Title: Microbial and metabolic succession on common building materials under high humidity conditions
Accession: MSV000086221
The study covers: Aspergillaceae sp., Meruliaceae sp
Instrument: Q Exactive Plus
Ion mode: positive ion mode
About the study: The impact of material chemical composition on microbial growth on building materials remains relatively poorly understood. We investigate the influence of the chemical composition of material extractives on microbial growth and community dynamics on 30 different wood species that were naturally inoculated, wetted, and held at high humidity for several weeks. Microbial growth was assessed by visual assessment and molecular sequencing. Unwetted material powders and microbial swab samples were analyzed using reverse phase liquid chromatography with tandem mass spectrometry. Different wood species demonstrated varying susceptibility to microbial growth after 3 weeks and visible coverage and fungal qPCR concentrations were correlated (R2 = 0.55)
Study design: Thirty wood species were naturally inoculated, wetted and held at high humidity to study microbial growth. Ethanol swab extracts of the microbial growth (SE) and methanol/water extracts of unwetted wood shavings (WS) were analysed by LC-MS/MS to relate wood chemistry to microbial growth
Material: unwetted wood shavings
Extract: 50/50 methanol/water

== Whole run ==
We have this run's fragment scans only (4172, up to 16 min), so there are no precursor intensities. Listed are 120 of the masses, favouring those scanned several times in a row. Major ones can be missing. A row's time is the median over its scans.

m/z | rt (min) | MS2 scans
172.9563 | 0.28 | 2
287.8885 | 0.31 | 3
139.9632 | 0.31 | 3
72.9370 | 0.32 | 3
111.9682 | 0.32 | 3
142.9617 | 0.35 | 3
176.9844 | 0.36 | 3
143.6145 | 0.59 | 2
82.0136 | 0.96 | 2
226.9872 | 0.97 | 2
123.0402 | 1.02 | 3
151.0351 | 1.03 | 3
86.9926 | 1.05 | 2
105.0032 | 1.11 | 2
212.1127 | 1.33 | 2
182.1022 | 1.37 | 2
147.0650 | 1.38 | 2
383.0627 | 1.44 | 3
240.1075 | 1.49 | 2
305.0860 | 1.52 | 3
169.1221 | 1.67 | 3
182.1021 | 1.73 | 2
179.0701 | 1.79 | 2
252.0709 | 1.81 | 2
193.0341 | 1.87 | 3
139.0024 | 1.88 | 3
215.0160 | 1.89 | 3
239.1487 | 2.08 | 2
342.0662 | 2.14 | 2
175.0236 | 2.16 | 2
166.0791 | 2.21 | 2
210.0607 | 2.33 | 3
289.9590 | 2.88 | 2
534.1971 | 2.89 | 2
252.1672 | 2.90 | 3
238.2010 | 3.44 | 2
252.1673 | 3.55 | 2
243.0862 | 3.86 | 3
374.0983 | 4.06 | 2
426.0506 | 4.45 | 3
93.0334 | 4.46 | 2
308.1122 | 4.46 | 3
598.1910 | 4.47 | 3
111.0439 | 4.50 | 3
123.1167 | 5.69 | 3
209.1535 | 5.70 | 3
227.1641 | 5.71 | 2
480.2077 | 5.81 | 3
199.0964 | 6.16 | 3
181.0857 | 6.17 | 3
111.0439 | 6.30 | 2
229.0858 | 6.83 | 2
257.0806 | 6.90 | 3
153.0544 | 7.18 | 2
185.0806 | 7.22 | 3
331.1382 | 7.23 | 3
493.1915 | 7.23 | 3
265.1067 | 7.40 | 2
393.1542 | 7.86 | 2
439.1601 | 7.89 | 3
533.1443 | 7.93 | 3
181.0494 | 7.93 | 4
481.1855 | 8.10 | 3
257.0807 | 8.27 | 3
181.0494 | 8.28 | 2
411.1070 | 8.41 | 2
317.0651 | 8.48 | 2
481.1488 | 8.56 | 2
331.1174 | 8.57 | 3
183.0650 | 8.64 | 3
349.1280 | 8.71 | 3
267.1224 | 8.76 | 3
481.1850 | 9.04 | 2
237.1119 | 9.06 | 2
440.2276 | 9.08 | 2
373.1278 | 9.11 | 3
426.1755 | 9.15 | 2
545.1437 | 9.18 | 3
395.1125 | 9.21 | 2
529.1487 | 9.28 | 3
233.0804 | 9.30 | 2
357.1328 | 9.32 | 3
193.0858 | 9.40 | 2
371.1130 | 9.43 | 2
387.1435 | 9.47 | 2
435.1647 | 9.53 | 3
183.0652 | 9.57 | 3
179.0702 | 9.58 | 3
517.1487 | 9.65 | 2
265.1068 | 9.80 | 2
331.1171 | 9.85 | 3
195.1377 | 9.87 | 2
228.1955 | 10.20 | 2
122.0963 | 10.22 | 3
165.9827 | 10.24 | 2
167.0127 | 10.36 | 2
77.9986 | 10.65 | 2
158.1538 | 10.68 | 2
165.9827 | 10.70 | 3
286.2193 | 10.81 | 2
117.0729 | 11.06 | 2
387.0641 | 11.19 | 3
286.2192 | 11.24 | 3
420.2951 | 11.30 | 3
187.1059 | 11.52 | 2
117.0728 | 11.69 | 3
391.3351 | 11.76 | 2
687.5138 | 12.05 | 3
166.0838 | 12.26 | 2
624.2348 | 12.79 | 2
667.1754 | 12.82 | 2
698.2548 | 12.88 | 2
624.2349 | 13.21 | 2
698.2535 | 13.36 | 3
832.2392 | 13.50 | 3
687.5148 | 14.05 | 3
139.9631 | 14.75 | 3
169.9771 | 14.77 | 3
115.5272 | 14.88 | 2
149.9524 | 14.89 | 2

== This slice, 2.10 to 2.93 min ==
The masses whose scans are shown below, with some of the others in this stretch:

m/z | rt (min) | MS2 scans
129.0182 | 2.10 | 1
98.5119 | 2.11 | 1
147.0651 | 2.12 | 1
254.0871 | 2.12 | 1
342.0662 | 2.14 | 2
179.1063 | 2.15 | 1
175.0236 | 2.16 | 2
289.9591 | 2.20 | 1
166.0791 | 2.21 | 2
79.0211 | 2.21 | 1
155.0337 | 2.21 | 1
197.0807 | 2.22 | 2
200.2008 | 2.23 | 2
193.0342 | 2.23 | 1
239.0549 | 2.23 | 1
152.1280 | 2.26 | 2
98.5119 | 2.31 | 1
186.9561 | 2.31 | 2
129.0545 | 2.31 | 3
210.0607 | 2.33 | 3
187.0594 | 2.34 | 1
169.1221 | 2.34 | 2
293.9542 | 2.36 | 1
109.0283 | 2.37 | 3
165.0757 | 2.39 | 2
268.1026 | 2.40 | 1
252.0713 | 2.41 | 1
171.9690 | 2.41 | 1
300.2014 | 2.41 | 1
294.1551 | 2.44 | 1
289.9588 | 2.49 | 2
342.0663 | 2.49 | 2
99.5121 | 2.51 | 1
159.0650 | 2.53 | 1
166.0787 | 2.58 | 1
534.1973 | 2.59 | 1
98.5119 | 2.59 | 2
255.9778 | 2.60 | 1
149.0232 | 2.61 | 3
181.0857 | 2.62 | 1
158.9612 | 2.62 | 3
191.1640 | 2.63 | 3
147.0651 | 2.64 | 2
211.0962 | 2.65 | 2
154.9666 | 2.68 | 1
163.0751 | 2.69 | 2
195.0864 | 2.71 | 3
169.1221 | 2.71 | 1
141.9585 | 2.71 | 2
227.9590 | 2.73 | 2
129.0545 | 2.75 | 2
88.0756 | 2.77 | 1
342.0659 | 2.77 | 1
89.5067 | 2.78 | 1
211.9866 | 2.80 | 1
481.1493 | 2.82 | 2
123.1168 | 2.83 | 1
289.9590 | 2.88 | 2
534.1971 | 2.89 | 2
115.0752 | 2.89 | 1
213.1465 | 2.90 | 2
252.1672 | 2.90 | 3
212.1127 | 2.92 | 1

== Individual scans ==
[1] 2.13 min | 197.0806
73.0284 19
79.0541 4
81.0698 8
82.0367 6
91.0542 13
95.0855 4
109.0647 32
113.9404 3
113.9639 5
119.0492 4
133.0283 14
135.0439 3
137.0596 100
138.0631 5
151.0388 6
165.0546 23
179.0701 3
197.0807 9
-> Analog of 1-(2,4-dihydroxy-5-methylphenyl)-2-(4-methylphenoxy)ethanone (Cc1ccc(OCC(=O)c2cc(C)c(O)cc2O)cc1); mass difference -76.0313, -C6H4. 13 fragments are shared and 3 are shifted. Ion C10H13O4+, neutral C10H12O4. The formula is firmer than the structure.
Peaks: 197.0807 = C10H13O4+ precursor | 179.0701 = C10H11O3+ (loss of H2O) | 165.0546 = C9H9O3+ (loss of CH4O) | 151.0388 = C8H7O3+ (loss of C2H6O) | 137.0596 = C8H9O2+ (loss of C2H4O2) | 119.0492 = C8H7O+ (loss of C2H6O3) | 109.0647 = C7H9O+ (loss of C3H4O3) | 91.0542 = C7H7+ | 81.0698 = C6H9+ | 79.0541 = C6H7+ | 73.0284 = C3H5O2+

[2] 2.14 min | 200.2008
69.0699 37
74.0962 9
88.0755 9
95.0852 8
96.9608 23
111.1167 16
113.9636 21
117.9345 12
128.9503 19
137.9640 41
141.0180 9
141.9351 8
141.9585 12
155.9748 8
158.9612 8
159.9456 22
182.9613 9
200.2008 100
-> Best ion formula, uncertain: C12H26NO+. This scan alone may not settle the call.

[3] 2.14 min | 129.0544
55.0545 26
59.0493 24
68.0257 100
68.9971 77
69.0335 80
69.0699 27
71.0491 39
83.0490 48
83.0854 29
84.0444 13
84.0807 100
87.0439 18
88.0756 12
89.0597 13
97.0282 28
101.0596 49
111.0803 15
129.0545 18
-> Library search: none. Formula: undetermined. Losses from the precursor: CO to 101.0596, CH4O to 97.0282, CH2O2 to 83.0490, C2H4O2 to 69.0335. By mass alone: 89.0597 C4H9O2+, 87.0439 C4H7O2+, 84.0444 C4H6NO+, 69.0699 C5H9+, 59.0493 C3H7O+, 55.0545 C4H7+.

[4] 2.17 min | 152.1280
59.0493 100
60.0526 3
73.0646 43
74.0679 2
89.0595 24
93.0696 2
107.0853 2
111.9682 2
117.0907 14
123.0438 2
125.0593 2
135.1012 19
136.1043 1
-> Likely formula C6H14O3 ([M+NH4]+, ion C6H18NO3+). Confidence 0.97. Class: Organooxygen compounds.
Peaks: 135.1012 = C6H15O3+ (loss of NH3) | 117.0907 = C6H13O2+ (loss of H2O + NH3) | 89.0595 = C4H9O2+ | 73.0646 = C4H9O+ | 59.0493 = C3H7O+

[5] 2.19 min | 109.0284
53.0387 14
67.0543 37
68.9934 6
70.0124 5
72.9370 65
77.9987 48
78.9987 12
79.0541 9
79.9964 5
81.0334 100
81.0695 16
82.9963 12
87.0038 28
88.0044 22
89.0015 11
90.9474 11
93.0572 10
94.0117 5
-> Ion formula C6H5O2+; adduct and structure open. Much of the strong signal is not assigned to this ion.

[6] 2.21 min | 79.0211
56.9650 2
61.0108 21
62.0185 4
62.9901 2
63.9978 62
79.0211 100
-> [M+H]+ of C2H6OS: Dimethyl sulfoxide, C[S+](C)[O-]. Confidence 0.90.
Peaks: 79.0211 = C2H7OS+ precursor | 61.0108 = C2H5S+ (loss of H2O)
Candidates for C2H6OS [M+H]+, with the chance of each: Dimethyl sulfoxide, C[S+](C)[O-], p=90% | not listed, p=10%

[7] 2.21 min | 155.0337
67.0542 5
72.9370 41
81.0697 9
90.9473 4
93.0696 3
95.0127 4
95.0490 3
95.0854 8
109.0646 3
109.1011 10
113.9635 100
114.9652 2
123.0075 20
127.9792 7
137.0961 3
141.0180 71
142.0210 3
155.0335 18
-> Ion formula C7H7O4+; adduct and structure open. Much of the strong signal is not assigned to this ion.

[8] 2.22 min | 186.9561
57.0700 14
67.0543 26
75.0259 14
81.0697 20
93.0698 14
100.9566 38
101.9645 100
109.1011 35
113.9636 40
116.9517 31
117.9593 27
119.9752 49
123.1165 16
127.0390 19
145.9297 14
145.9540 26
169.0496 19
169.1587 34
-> Reads as inorganic or metal-containing ion. Confidence 0.80.

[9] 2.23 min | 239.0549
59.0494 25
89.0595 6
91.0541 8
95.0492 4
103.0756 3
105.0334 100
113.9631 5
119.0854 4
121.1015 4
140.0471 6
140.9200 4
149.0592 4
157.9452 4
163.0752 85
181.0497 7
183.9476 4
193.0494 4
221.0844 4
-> Best ion formula, uncertain: C11H11O6+. Confidence 0.65.
Peaks: 193.0494 = C10H9O4+ (loss of CH2O2) | 181.0497 = C9H9O4+ (loss of C2H2O2) | 105.0334 = C7H5O+ | 95.0492 = C6H7O+ | 91.0541 = C7H7+ | 59.0494 = C3H7O+
Candidates for C11H10O6 [M+H]+, with the chance of each: 2-(benzoyloxy)butanedioic acid, O=C(O)CC(OC(=O)c1ccccc1)C(=O)O, p=19% | not listed, p=81%

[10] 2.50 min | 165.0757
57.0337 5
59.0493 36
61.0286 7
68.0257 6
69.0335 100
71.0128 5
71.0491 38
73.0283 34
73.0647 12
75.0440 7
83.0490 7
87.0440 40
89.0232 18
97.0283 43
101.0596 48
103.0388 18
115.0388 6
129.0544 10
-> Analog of 1,6-anhydro-b-glucose (OC1C2COC(O2)C(O)C1O); mass difference +2.0157, +H2. (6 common, 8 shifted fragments) That gives C6H12O5 ([M+H]+). Treat the relationship as a lead only.
Peaks: 129.0544 = C6H9O3+ (loss of 2 H2O) | 115.0388 = C5H7O3+ | 103.0388 = C4H7O3+ (loss of C2H6O2) | 101.0596 = C5H9O2+ (loss of CH2O2 + H2O) | 97.0283 = C5H5O2+ | 87.0440 = C4H7O2+ (loss of C2H6O3) | 83.0490 = C5H7O+ | 75.0440 = C3H7O2+ (loss of C3H6O3) | 73.0647 = C4H9O+ (loss of C2H4O4) | 73.0283 = C3H5O2+ (loss of C3H8O3) | 71.0491 = C4H7O+ (loss of C2H6O4) | 69.0335 = C4H5O+ | 61.0286 = C2H5O2+ | 59.0493 = C3H7O+ | 57.0337 = C3H5O+

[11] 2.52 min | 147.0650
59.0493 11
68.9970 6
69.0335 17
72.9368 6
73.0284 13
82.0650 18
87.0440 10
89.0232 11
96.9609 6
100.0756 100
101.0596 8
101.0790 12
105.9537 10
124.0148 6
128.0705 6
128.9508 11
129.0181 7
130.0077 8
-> Likely formula C6H10O4 ([M+H]+, ion C6H11O4+).

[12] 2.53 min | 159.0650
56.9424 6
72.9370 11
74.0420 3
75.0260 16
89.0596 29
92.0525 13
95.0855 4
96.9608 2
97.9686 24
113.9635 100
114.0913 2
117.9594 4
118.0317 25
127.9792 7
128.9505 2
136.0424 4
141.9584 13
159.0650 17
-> Ion formula C7H11O4+; adduct and structure open. Another ion of the same compound would help confirm this. Much of the strong signal is not assigned to this ion.

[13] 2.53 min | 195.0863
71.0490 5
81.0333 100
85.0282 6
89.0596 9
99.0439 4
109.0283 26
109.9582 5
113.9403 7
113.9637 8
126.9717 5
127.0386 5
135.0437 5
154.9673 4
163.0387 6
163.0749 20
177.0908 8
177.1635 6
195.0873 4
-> [M+H]+ of C7H14O6; a weak lead is Quebrachitol, COC1C(O)C(O)C(O)C(O)C1O or something close to it. Confidence 0.50. Class: Organooxygen compounds.
Peaks: 195.0873 = C7H15O6+ precursor | 127.0386 = C6H7O3+ | 109.0283 = C6H5O2+ | 89.0596 = C4H9O2+ | 85.0282 = C4H5O2+ | 81.0333 = C5H5O+ | 71.0490 = C4H7O+
Candidates for C7H14O6 [M+H]+, with the chance of each: Quebrachitol, COC1C(O)C(O)C(O)C(O)C1O, p=21% | not listed, p=79%

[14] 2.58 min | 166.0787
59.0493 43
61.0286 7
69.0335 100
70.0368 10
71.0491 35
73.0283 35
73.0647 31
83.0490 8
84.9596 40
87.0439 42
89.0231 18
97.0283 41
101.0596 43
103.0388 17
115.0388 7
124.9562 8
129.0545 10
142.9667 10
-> Likely formula C6H12O5 ([M+H]+, ion C6H13O5+). The selected precursor is its M+1 isotope peak. Confidence 0.91.

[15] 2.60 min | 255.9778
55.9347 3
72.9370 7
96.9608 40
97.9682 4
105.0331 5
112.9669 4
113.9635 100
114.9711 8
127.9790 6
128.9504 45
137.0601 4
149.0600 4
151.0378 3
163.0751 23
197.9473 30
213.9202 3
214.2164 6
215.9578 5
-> Reads as inorganic or metal-containing ion. Confidence 0.65.

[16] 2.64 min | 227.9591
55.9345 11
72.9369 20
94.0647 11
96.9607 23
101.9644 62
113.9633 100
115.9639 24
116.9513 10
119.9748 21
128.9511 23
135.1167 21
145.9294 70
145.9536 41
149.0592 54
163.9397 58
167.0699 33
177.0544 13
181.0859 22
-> Reads as inorganic or metal-containing ion. Confidence 0.80.

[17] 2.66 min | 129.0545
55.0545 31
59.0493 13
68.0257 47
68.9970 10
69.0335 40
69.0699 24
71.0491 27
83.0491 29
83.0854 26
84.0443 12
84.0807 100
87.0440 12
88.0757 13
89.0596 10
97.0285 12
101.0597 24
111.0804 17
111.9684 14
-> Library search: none. Formula: undetermined. Losses from the precursor: CO to 101.0597, CH2O2 to 83.0491, C2H4O2 to 69.0335, C2H2O3 to 55.0545. By mass alone: 97.0285 C5H5O2+, 89.0596 C4H9O2+, 87.0440 C4H7O2+, 84.0443 C4H6NO+, 69.0699 C5H9+, 59.0493 C3H7O+, 55.0545 C4H7+.

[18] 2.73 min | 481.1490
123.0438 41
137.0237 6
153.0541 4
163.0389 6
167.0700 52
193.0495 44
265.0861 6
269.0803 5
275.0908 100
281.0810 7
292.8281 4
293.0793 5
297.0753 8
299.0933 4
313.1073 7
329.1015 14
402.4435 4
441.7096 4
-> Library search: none. Formula candidates: C26H25O9+ 0.76. If C26H25O9+: assigned ions: 329.1015 C18H17O6+, 313.1073 C18H17O5+, 297.0753 C17H13O5+, 293.0793 C18H13O4+, 281.0810 C17H13O4+, 275.0908 C15H15O5+, 269.0803 C16H13O4+, 265.0861 C17H13O3+, 193.0495 C10H9O4+, 167.0700 C9H11O3+, 163.0389 C9H7O3+, 137.0237 C7H5O3+, 123.0438 C7H7O2+.

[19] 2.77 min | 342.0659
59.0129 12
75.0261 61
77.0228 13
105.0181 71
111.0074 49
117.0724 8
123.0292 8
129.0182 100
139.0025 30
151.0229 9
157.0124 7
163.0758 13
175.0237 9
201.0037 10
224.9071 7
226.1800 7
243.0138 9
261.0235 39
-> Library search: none. Formula: undetermined. By mass alone: 111.0074 C5H3O3+, 105.0181 C3H5O4+, 77.0228 C2H5O3+, 59.0129 C2H3O2+.

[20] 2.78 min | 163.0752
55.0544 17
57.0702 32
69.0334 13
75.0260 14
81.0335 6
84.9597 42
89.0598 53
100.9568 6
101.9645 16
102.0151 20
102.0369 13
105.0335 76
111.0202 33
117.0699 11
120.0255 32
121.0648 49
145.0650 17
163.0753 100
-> Ion formula C10H11O2+; adduct and structure open. May be an in-source fragment.

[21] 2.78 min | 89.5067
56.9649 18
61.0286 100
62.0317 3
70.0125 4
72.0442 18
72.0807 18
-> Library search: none. Formula: undetermined.

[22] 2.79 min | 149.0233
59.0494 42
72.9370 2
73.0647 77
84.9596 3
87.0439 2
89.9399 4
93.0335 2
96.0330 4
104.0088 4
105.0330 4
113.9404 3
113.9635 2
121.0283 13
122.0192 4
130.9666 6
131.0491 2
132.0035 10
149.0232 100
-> Best ion formula, uncertain: C8H5O3+. Another ion of the same compound would help confirm this.

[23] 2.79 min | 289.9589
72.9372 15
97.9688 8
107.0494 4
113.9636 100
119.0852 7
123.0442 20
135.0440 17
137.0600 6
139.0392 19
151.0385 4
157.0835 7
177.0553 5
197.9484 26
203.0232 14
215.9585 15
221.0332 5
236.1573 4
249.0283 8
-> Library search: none. Formula: undetermined. Losses from the precursor: C2H2O3 to 215.9585.

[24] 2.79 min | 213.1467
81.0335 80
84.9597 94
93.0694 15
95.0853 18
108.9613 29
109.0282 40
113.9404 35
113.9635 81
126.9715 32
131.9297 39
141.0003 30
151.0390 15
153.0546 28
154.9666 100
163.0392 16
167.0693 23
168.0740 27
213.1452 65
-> Best ion formula, uncertain: C10H22NaO3+. Another ion of the same compound would help confirm this. Much of the strong signal is not assigned to this ion.

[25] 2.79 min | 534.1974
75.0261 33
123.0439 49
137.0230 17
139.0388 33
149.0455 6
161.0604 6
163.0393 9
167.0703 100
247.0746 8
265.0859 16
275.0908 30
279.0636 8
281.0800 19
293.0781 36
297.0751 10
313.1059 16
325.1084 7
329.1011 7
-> Best ion formula, uncertain: C26H32NO11+. Confidence 0.76.
Peaks: 329.1011 = C18H17O6+ | 325.1084 = C19H17O5+ | 313.1059 = C18H17O5+ | 297.0751 = C17H13O5+ | 281.0800 = C17H13O4+ | 279.0636 = C17H11O4+ | 275.0908 = C15H15O5+ | 265.0859 = C17H13O3+ | 247.0746 = C17H11O2+ | 167.0703 = C9H11O3+ | 163.0393 = C9H7O3+ | 161.0604 = C10H9O2+ | 139.0388 = C7H7O3+ | 137.0230 = C7H5O3+ | 123.0439 = C7H7O2+

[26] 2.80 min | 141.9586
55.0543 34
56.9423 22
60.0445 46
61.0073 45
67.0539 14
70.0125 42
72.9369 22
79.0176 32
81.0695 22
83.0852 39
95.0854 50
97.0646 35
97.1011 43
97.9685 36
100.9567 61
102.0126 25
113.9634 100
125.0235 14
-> Probably not a sample metabolite as such: iron adduct ion, FeC3H4NO2+. Confidence 0.97.

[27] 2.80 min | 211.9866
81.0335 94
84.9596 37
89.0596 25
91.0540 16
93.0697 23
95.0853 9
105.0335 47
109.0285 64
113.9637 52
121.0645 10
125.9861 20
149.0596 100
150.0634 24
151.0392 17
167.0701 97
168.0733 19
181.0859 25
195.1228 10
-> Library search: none. Formula: undetermined. Losses from the precursor: C3H2O3 to 125.9861.

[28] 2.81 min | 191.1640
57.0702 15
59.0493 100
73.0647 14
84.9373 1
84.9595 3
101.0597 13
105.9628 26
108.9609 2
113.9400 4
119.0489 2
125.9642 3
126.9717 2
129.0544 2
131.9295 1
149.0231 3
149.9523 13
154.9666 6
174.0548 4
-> Likely formula C10H22O3 ([M+H]+, ion C10H23O3+). Confidence 0.82. Class: Organooxygen compounds.
Peaks: 101.0597 = C5H9O2+ | 73.0647 = C4H9O+ | 59.0493 = C3H7O+ | 57.0702 = C4H9+
Candidates for C10H22O3 [M+H]+, with the chance of each: 1-(1-butoxypropan-2-yloxy)propan-2-ol, CCCCOCC(C)OCC(C)O, p=18% | 2-(2-butoxypropoxy)propan-1-ol, CCCCOC(C)COC(C)CO, p=5% | not listed, p=77%

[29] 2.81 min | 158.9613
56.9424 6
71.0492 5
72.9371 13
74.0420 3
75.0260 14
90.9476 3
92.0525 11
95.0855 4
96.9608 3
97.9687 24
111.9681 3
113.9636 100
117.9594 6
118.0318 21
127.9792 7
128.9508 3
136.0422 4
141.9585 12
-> Reads as inorganic or metal-containing ion. Confidence 0.80.

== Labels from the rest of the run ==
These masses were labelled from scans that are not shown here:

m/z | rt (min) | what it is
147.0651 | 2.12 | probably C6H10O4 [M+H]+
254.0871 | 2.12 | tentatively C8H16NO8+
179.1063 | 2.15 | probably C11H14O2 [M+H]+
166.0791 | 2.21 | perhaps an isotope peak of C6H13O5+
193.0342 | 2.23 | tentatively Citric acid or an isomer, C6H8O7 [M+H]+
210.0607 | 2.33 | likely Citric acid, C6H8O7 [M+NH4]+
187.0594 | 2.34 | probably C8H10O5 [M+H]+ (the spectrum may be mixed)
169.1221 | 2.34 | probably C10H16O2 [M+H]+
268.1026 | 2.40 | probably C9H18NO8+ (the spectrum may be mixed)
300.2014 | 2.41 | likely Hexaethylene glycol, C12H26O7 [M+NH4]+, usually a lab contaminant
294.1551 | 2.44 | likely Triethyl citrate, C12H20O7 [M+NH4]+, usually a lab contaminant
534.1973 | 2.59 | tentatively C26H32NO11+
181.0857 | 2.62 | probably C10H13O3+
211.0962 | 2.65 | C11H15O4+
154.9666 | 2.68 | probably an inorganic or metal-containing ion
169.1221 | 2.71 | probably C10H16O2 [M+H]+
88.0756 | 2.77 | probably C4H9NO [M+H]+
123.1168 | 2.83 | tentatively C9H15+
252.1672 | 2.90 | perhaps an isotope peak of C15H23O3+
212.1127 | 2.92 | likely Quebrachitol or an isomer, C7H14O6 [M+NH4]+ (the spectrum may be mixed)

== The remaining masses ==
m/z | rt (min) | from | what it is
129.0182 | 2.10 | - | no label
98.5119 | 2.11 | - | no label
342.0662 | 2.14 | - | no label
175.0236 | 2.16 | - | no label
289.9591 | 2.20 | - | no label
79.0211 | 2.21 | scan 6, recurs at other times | Dimethyl sulfoxide, C2H6OS [M+H]+, usually a lab contaminant (perhaps background, or a peak's tail)
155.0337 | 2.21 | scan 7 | probably C7H7O4+ (the spectrum may be mixed)
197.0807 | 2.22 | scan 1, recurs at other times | C10H13O4+ (perhaps background, or a peak's tail)
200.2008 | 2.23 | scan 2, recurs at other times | tentatively C12H26NO+ (perhaps background, or a peak's tail)
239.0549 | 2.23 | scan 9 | tentatively C11H11O6+
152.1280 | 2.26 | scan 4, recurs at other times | probably C6H14O3 [M+NH4]+ (perhaps background, or a peak's tail)
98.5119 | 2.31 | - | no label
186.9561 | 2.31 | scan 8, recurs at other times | probably an inorganic or metal-containing ion (perhaps background, or a peak's tail)
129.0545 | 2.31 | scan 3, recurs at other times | no label (perhaps background, or a peak's tail)
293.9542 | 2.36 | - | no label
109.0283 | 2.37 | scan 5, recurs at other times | probably C6H5O2+ (the spectrum may be mixed) (perhaps background, or a peak's tail)
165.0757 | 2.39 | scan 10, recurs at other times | probably C6H12O5 [M+H]+ (perhaps background, or a peak's tail)
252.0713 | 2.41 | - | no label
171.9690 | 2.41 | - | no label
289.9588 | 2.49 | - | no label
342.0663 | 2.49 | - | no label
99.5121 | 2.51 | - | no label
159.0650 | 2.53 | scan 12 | probably C7H11O4+ (the spectrum may be mixed)
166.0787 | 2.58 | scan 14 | perhaps an isotope peak of C6H13O5+
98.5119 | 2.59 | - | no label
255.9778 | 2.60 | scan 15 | probably an inorganic or metal-containing ion
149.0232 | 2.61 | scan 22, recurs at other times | tentatively C8H5O3+ (perhaps background, or a peak's tail)
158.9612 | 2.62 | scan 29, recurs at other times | probably an inorganic or metal-containing ion (perhaps background, or a peak's tail)
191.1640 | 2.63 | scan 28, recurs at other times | probably C10H22O3 [M+H]+ (perhaps background, or a peak's tail)
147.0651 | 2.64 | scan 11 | probably C6H10O4 [M+H]+
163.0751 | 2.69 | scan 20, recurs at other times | probably C10H11O2+ (perhaps background, or a peak's tail)
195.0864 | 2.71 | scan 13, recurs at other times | tentatively Quebrachitol or an isomer, C7H14O6 [M+H]+ (perhaps background, or a peak's tail)
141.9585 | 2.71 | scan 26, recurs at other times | probably an iron adduct ion (perhaps background, or a peak's tail)
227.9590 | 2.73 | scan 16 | probably an inorganic or metal-containing ion
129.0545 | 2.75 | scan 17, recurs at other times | no label (perhaps background, or a peak's tail)
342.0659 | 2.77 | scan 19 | no label
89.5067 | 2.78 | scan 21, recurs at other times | no label (perhaps background, or a peak's tail)
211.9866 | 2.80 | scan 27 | no label
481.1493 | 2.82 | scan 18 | no label
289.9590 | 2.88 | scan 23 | no label
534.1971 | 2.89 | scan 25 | tentatively C26H32NO11+
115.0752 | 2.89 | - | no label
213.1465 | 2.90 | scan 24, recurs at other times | tentatively C10H22NaO3+ (the spectrum may be mixed) (perhaps background, or a peak's tail)